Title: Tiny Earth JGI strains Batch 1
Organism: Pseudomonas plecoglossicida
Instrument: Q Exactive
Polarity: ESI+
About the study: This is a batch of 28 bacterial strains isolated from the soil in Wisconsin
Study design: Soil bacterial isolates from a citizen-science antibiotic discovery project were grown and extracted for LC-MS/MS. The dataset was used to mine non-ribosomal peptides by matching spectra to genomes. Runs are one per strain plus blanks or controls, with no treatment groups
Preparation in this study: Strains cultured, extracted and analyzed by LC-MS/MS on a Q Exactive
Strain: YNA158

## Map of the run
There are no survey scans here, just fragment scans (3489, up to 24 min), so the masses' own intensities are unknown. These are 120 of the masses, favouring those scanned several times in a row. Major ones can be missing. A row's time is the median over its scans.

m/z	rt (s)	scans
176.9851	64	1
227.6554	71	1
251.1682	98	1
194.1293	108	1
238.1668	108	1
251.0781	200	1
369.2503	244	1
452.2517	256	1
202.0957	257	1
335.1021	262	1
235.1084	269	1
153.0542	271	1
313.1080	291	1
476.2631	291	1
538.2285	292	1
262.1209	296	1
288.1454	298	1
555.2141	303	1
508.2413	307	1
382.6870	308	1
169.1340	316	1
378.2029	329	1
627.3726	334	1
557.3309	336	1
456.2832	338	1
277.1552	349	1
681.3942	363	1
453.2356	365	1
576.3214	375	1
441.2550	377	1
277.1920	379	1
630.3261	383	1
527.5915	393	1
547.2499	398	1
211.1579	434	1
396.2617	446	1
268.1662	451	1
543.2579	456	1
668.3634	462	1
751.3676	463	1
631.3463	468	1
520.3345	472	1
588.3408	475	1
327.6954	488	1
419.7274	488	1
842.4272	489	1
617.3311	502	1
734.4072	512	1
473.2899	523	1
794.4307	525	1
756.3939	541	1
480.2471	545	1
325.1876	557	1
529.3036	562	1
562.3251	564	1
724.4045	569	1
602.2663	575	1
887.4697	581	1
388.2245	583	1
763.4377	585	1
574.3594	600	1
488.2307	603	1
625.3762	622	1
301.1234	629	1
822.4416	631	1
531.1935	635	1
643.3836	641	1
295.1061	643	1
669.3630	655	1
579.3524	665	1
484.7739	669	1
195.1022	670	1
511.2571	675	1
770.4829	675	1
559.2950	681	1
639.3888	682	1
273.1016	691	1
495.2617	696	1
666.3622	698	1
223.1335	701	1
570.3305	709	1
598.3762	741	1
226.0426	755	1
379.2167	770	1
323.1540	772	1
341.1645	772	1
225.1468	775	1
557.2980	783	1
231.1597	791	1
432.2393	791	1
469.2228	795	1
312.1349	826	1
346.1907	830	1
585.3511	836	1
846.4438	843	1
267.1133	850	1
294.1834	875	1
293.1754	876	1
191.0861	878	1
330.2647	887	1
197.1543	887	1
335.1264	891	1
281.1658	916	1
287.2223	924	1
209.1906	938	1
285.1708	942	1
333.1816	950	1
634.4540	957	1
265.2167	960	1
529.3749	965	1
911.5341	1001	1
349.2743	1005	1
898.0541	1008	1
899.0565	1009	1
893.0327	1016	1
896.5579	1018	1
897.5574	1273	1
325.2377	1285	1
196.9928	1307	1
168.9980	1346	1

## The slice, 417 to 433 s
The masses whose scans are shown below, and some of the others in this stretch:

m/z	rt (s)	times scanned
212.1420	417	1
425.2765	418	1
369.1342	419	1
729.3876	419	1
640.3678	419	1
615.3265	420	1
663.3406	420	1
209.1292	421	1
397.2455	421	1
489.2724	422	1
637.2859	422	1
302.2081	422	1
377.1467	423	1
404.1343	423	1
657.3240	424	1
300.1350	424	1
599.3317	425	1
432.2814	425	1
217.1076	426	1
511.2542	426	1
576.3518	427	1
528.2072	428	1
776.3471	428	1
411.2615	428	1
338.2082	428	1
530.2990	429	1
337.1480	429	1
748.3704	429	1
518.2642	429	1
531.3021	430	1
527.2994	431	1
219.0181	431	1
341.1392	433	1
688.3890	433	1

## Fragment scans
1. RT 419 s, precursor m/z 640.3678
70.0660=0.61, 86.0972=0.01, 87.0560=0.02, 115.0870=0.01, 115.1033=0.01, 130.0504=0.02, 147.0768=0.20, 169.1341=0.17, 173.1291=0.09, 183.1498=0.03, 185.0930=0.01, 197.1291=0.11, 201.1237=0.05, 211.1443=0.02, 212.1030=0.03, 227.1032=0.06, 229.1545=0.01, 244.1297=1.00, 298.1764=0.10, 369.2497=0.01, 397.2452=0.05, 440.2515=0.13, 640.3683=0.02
Tentative composition C29H50N7O9+. Confidence 0.67.
Peak formulas, by exact mass:
640.3683 C29H50N7O9+ precursor
440.2515 C20H34N5O6+
298.1764 C14H24N3O4+
244.1297 C10H18N3O4+
227.1032 C10H15N2O4+
201.1237 C9H17N2O3+
197.1291 C10H17N2O2+
173.1291 C8H17N2O2+
169.1341 C9H17N2O+
147.0768 C5H11N2O3+
70.0660 C4H8N+

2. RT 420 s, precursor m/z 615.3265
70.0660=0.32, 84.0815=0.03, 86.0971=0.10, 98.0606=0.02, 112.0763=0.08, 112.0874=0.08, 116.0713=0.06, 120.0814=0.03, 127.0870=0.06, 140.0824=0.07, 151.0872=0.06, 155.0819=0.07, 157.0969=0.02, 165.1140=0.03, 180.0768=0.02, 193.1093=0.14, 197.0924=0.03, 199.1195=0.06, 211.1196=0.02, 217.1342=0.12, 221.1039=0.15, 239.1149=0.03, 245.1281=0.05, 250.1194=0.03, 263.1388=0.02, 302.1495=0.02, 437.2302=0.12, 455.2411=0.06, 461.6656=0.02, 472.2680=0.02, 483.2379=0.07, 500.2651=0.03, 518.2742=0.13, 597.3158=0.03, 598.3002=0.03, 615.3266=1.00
Ion C29H43N8O7+, likely [M+H]+ of C29H42N8O7; structure open. Confidence 0.94. Class: Polypeptides.
Peak formulas, by exact mass:
615.3266 C29H43N8O7+ precursor
598.3002 C29H40N7O7+ (NH3 lost)
597.3158 C29H41N8O6+ (H2O lost)
518.2742 C24H36N7O6+ (C5H7NO lost)
472.2680 C23H34N7O4+
455.2411 C23H31N6O4+
250.1194 C12H16N3O3+
245.1281 C12H15N5O+•
239.1149 C10H15N4O3+
221.1039 C10H13N4O2+
217.1342 C13H17N2O+
211.1196 C9H15N4O2+
199.1195 C8H15N4O2+
197.0924 C9H13N2O3+
193.1093 C9H13N4O+
180.0768 C8H10N3O2+
165.1140 C8H13N4+
157.0969 C7H13N2O2+
155.0819 C7H11N2O2+
151.0872 C8H11N2O+
140.0824 C6H10N3O+
127.0870 C6H11N2O+
120.0814 C8H10N+
116.0713 C5H10NO2+
112.0874 C5H10N3+
112.0763 C6H10NO+
98.0606 C5H8NO+
86.0971 C5H12N+
84.0815 C5H10N+
70.0660 C4H8N+

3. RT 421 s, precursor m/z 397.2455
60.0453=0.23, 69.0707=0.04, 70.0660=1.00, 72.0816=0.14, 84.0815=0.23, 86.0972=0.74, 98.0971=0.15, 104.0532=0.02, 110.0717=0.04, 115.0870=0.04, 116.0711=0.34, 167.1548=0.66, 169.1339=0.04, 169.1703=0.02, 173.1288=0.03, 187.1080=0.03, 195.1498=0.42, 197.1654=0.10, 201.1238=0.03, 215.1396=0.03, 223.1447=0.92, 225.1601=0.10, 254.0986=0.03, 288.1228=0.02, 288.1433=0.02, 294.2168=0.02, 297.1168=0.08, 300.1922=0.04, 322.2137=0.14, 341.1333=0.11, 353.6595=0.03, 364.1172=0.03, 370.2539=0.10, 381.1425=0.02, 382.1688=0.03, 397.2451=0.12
Tentative composition C19H33N4O5+. Confidence 0.51.
Peak formulas, by exact mass:
397.2451 C19H33N4O5+ precursor
322.2137 C17H28N3O3+ (C2H5NO2 lost)
300.1922 C14H26N3O4+ (C5H7NO lost)
225.1601 C12H21N2O2+
223.1447 C12H19N2O2+
197.1654 C11H21N2O+
195.1498 C11H19N2O+
169.1339 C9H17N2O+
167.1548 C10H19N2+
116.0711 C5H10NO2+
98.0971 C6H12N+
86.0972 C5H12N+
84.0815 C5H10N+
72.0816 C4H10N+
70.0660 C4H8N+
60.0453 C2H6NO+

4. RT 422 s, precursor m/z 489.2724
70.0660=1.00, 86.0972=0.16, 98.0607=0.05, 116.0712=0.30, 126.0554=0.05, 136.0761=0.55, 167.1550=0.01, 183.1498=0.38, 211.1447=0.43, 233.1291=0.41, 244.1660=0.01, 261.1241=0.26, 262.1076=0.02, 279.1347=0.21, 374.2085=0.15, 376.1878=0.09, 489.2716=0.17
Tentatively CC(C)CC(N)C(=O)N1CCCC1C(=O)NC(Cc1ccc(O)cc1)C(=O)N1CCCC1C(=O)O or a related isomer (C25H36N4O6, [M+H]+). Confidence 0.67. Class: Polypeptides.
Peak formulas, by exact mass:
489.2716 C25H37N4O6+ precursor
376.1878 C19H26N3O5+
374.2085 C20H28N3O4+
279.1347 C14H19N2O4+
261.1241 C14H17N2O3+
233.1291 C13H17N2O2+
211.1447 C11H19N2O2+
183.1498 C10H19N2O+
136.0761 C8H10NO+
126.0554 C6H8NO2+
116.0712 C5H10NO2+
98.0607 C5H8NO+
86.0972 C5H12N+
70.0660 C4H8N+

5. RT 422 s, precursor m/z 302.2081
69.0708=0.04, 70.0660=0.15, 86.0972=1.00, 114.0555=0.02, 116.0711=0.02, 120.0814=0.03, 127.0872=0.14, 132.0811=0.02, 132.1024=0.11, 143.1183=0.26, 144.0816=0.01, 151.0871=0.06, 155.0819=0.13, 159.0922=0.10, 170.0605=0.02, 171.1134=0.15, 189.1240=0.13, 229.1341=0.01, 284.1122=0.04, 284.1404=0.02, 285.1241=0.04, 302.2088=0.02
Ion C14H28N3O4+, likely [M+H]+ of C14H27N3O4; structure open. Confidence 0.97.
Peak formulas, by exact mass:
302.2088 C14H28N3O4+ precursor
189.1240 C8H17N2O3+
171.1134 C8H15N2O2+
159.0922 C10H11N2+
155.0819 C7H11N2O2+
151.0871 C8H11N2O+
143.1183 C7H15N2O+
132.1024 C6H14NO2+
127.0872 C6H11N2O+
86.0972 C5H12N+
70.0660 C4H8N+
Chance of each structure for C14H27N3O4 [M+H]+:
CC(C)CC(N)C(=O)NCC(=O)NC(CC(C)C)C(=O)O (13%)
Leu-Gly-Ile, CCC(C)C(NC(=O)CNC(=O)C(N)CC(C)C)C(=O)O (8%)
Ile-Gly-Leu, CCC(C)C(N)C(=O)NCC(=O)NC(CC(C)C)C(=O)O (7%)
Ile-Gly-Ile, CCC(C)C(N)C(=O)NCC(=O)NC(C(=O)O)C(C)CC (5%)
something else (67%)

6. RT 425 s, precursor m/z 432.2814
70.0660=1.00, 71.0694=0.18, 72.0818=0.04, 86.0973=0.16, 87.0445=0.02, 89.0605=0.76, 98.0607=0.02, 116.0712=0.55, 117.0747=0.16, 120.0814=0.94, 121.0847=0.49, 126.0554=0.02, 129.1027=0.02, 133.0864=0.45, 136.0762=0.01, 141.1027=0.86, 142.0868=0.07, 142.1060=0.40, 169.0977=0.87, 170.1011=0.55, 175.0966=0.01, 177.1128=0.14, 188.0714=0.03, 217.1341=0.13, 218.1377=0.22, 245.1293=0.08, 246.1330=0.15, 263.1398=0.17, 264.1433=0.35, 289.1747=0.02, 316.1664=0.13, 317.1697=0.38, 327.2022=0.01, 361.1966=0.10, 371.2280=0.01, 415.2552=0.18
The ion is C18H42NO10+. A better scan would help confirm this.

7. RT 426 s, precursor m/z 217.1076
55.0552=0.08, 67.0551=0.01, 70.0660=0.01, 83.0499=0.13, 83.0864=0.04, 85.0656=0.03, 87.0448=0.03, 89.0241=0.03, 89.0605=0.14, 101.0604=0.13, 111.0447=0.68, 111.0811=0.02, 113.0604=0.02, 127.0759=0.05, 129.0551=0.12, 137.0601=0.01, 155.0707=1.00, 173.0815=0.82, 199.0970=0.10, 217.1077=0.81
Tentatively Lactone G (AA-DEG), O=C1CCCCC(=O)OCCOCCO1 (C10H16O5, [M+H]+). Confidence 0.62.
Peak formulas, by exact mass:
217.1077 C10H17O5+ precursor
199.0970 C10H15O4+ (H2O lost)
173.0815 C8H13O4+ (C2H4O lost)
155.0707 C8H11O3+ (C2H6O2 lost)
129.0551 C6H9O3+ (C4H8O2 lost)
127.0759 C7H11O2+ (C3H6O3 lost)
111.0447 C6H7O2+
101.0604 C5H9O2+
89.0605 C4H9O2+
83.0499 C5H7O+
55.0552 C4H7+
Chance of each structure for C10H16O5 [M+H]+:
Lactone G (AA-DEG), O=C1CCCCC(=O)OCCOCCO1 (62%)
something else (38%)

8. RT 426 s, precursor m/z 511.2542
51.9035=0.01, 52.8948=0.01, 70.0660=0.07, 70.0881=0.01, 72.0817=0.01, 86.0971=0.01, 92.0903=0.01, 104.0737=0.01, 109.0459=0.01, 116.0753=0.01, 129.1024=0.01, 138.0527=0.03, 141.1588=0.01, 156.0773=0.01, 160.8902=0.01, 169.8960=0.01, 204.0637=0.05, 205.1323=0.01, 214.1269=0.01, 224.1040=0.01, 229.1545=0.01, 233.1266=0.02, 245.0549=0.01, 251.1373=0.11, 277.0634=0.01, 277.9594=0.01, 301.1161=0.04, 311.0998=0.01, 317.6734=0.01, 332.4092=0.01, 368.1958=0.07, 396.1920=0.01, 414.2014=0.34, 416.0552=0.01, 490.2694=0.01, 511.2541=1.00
Appears at about the same time as scan 4, and the two masses fit one molecule, C25H36N4O6, as [M+H]+ there and [M+Na]+ here. The ion is then C25H36N4NaO6+.
Peak formulas, by exact mass:
511.2541 C25H36N4NaO6+ precursor
414.2014 C20H29N3NaO5+ (C5H7NO lost)
368.1958 C19H27N3NaO3+
251.1373 C11H20N2NaO3+
233.1266 C11H18N2NaO2+
204.0637 C9H11NNaO3+
156.0773 C6H10N3O2+
138.0527 C5H9NNaO2+
72.0817 C4H10N+
70.0660 C4H8N+
Chance of each structure for C25H36N4O6 [M+Na]+:
CC(C)CC(N)C(=O)N1CCCC1C(=O)NC(Cc1ccc(O)cc1)C(=O)N1CCCC1C(=O)O (11%)
CCC(C)C(N)C(=O)N1CCCC1C(=O)NC(Cc1ccc(O)cc1)C(=O)N1CCCC1C(=O)O (in silico) (8%)
something else (81%)

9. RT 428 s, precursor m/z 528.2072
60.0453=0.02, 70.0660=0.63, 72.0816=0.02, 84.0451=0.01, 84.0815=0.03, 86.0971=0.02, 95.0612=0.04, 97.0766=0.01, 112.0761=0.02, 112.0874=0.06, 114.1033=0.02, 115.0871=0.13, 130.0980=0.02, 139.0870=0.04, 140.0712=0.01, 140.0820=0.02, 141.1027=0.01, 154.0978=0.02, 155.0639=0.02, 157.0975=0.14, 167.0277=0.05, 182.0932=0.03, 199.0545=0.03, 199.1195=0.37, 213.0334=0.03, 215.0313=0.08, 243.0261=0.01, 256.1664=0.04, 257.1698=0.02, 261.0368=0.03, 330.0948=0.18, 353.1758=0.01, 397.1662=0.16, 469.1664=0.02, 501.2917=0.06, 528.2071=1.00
Tentatively Pseudotetratide A, CSCCC(NC(=O)c1csc(C2CCCN2C(=O)C(CCCNC(=N)N)NC(C)=O)n1)C(=O)O or a related isomer (C21H33N7O5S2, [M+H]+). Confidence 0.51. Class: Carboxylic acids and derivatives.
Peak formulas, by exact mass:
528.2071 C21H34N7O5S2+ precursor
397.1662 C16H25N6O4S+
330.0948 C13H20N3O3S2+
256.1664 C12H22N3O3+
199.1195 C8H15N4O2+
182.0932 C8H12N3O2+
167.0277 C7H7N2OS+
157.0975 C7H13N2O2+
139.0870 C7H11N2O+
115.0871 C5H11N2O+
112.0874 C5H10N3+
95.0612 C5H7N2+
84.0815 C5H10N+
70.0660 C4H8N+
Chance of each structure for C21H33N7O5S2 [M+H]+:
Pseudotetratide A, CSCCC(NC(=O)c1csc(C2CCCN2C(=O)C(CCCNC(=N)N)NC(C)=O)n1)C(=O)O (42%)
something else (58%)

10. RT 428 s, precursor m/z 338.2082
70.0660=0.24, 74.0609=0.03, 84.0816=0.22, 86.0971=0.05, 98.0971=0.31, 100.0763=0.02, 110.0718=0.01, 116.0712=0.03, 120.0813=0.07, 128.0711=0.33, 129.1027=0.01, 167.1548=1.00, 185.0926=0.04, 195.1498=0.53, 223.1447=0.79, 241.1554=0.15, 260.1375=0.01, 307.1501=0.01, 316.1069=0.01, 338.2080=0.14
Ion C17H28N3O4+, likely [M+H]+ of C17H27N3O4; structure open. Confidence 0.95. Class: Carboxylic acids and derivatives.
Peak formulas, by exact mass:
338.2080 C17H28N3O4+ precursor
241.1554 C12H21N2O3+ (C5H7NO lost)
223.1447 C12H19N2O2+
195.1498 C11H19N2O+
167.1548 C10H19N2+
128.0711 C6H10NO2+
120.0813 C8H10N+
98.0971 C6H12N+
86.0971 C5H12N+
84.0816 C5H10N+
70.0660 C4H8N+

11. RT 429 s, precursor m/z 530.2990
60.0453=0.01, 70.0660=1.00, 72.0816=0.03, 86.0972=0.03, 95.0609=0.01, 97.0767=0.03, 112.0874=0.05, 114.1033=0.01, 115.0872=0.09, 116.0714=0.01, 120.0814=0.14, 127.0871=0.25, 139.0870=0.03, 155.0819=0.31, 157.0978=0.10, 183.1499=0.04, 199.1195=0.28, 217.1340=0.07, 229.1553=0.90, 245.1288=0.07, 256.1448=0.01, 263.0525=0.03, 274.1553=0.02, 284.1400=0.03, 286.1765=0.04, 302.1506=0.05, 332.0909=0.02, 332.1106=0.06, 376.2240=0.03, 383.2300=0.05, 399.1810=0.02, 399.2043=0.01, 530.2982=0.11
Tentatively CCC(C)C(NC(=O)C1CCCN1C(=O)CNC(=O)C1CCCN1C(=O)C(N)Cc1ccccc1)C(=O)O or a related isomer (C27H39N5O6, [M+H]+). Confidence 0.53. Class: Polypeptides.
Peak formulas, by exact mass:
530.2982 C27H40N5O6+ precursor
383.2300 C18H31N4O5+
302.1506 C16H20N3O3+
286.1765 C13H24N3O4+
245.1288 C14H17N2O2+
229.1553 C11H21N2O3+
217.1340 C13H17N2O+
199.1195 C8H15N4O2+
157.0978 C7H13N2O2+
155.0819 C7H11N2O2+
127.0871 C6H11N2O+
120.0814 C8H10N+
115.0872 C5H11N2O+
112.0874 C5H10N3+
70.0660 C4H8N+
Chance of each structure for C27H39N5O6 [M+H]+:
CCC(C)C(NC(=O)C1CCCN1C(=O)CNC(=O)C1CCCN1C(=O)C(N)Cc1ccccc1)C(=O)O (26%)
CC(C)CC(NC(=O)C1CCCN1C(=O)CNC(=O)C1CCCN1C(=O)C(N)Cc1ccccc1)C(=O)O (in silico) (4%)
something else (70%)

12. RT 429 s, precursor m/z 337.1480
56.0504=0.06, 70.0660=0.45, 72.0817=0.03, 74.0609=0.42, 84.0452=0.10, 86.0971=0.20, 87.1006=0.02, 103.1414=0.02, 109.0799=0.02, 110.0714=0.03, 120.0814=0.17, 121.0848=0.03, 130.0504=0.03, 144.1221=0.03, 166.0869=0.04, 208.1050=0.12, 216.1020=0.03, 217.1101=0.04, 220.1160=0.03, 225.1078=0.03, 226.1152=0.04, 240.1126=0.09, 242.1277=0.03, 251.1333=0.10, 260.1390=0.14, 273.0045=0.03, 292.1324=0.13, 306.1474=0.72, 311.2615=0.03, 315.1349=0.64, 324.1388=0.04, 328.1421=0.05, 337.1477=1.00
Mass differences fit C5H7NO3 to 208.1050. By mass alone: 166.0869 C9H12NO2+, 120.0814 C8H10N+, 86.0971 C5H12N+, 84.0452 C4H6NO+. Formula: undetermined. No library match.

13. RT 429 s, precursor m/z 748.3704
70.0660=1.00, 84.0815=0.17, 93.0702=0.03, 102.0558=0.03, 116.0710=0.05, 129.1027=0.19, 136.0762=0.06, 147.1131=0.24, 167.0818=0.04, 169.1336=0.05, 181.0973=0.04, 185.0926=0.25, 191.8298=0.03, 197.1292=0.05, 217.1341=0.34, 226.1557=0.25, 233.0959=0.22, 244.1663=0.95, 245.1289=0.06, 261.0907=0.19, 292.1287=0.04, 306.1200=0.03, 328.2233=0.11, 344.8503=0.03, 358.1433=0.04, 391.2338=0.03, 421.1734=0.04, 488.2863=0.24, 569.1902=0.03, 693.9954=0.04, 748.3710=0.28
[M+H]+ of C35H53N7O9S; probably CSCCC(NC(=O)C(N)CCC(=O)O)C(=O)N1CCCC1C(=O)NC(Cc1ccccc1)C(=O)N1CCCC1C(=O)NC(CCCCN)C(=O)O or a near isomer. Confidence 0.76. Class: Polypeptides.
Peak formulas, by exact mass:
748.3710 C35H54N7O9S+ precursor
261.0907 C10H17N2O4S+
245.1289 C14H17N2O2+
244.1663 C11H22N3O3+
233.0959 C9H17N2O3S+
226.1557 C11H20N3O2+
217.1341 C13H17N2O+
197.1292 C10H17N2O2+
185.0926 C8H13N2O3+
169.1336 C9H17N2O+
147.1131 C6H15N2O2+
136.0762 C8H10NO+
129.1027 C6H13N2O+
116.0710 C5H10NO2+
84.0815 C5H10N+
70.0660 C4H8N+

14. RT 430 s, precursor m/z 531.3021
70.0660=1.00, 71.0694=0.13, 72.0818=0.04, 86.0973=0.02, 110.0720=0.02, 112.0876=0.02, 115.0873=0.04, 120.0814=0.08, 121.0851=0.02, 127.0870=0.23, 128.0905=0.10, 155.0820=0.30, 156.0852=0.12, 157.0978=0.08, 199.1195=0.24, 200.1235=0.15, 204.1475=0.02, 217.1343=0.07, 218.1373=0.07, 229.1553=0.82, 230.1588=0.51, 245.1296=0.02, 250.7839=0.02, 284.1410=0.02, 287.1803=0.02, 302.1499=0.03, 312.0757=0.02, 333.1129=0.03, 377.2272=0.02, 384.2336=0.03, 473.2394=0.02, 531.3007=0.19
Tentatively CCC(C)C(NC(=O)C1CCCN1C(=O)CNC(=O)C1CCCN1C(=O)C(N)Cc1ccccc1)C(=O)O or a related isomer (C27H39N5O6, [M+H]+). Confidence 0.52. Class: Polypeptides. What was isolated is the M+1 isotope of that ion.

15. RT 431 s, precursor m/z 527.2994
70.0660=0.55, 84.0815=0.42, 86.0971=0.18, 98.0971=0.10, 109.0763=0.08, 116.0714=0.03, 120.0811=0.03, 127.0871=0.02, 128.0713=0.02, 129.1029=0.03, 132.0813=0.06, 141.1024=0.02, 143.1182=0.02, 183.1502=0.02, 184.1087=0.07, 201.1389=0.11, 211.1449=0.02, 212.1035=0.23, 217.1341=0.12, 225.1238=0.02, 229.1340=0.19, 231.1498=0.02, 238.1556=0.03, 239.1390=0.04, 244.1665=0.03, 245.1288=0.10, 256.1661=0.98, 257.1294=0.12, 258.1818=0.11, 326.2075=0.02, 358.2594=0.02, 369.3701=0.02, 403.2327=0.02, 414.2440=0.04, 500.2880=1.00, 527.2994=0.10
Mass differences fit HCN to 500.2880. By mass alone: 132.0813 C9H10N+, 109.0763 C6H9N2+, 98.0971 C6H12N+, 86.0971 C5H12N+, 84.0815 C5H10N+. Formula: undetermined. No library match.

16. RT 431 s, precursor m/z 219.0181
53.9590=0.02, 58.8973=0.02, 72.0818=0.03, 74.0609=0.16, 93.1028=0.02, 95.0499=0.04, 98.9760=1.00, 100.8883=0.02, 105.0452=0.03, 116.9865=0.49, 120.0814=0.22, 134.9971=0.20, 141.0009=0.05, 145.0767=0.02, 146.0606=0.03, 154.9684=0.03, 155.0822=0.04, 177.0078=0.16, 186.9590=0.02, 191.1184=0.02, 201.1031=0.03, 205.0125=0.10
Mass differences fit C2H2O to 177.0078. Formula: undetermined. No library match.

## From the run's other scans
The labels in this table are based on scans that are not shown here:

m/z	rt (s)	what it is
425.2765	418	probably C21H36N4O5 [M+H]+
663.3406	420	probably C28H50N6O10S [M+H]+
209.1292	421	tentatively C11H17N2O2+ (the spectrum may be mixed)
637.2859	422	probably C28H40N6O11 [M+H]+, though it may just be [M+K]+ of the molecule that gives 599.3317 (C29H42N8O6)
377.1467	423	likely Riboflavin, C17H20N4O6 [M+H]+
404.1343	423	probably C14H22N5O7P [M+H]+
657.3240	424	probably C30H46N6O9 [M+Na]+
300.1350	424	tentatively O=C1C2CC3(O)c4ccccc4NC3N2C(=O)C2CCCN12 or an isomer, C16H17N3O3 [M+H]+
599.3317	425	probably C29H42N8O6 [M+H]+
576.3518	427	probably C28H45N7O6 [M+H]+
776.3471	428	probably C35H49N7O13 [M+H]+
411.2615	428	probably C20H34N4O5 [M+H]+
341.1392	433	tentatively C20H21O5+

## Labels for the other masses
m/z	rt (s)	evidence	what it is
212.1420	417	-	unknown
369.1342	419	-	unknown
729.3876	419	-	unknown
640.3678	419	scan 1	tentatively C29H50N7O9+
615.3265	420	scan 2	probably C29H42N8O7 [M+H]+
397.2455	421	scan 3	tentatively C19H33N4O5+
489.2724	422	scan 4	tentatively CC(C)CC(N)C(=O)N1CCCC1C(=O)NC(Cc1ccc(O)cc1)C(=O)N1CCCC1C(=O)O or an isomer, C25H36N4O6 [M+H]+
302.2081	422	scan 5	probably C14H27N3O4 [M+H]+
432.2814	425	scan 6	probably C18H42NO10+
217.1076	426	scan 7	tentatively Lactone G (AA-DEG), C10H16O5 [M+H]+, usually a lab contaminant
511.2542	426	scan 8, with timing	probably [M+Na]+ of the molecule that gives 489.2724 (C25H36N4O6)
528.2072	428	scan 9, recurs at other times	tentatively Pseudotetratide A or an isomer, C21H33N7O5S2 [M+H]+ (perhaps background, or a peak's tail)
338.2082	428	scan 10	probably C17H27N3O4 [M+H]+
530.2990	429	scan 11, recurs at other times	tentatively CCC(C)C(NC(=O)C1CCCN1C(=O)CNC(=O)C1CCCN1C(=O)C(N)Cc1ccccc1)C(=O)O or an isomer, C27H39N5O6 [M+H]+ (perhaps background, or a peak's tail)
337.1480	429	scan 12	unknown
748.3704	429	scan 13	likely CSCCC(NC(=O)C(N)CCC(=O)O)C(=O)N1CCCC1C(=O)NC(Cc1ccccc1)C(=O)N1CCCC1C(=O)NC(CCCCN)C(=O)O or an isomer, C35H53N7O9S [M+H]+
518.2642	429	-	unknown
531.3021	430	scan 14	perhaps an isotope peak of C27H40N5O6+
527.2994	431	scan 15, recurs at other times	unknown (perhaps background, or a peak's tail)
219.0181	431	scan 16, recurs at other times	unknown (perhaps background, or a peak's tail)
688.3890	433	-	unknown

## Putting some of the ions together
- At 422 s, 2 masses probably come from one molecule, tentatively CC(C)CC(N)C(=O)N1CCCC1C(=O)NC(Cc1ccc(O)cc1)C(=O)N1CCCC1C(=O)O or an isomer (C25H36N4O6): 489.2724 [M+H]+ and 511.2542 [M+Na]+.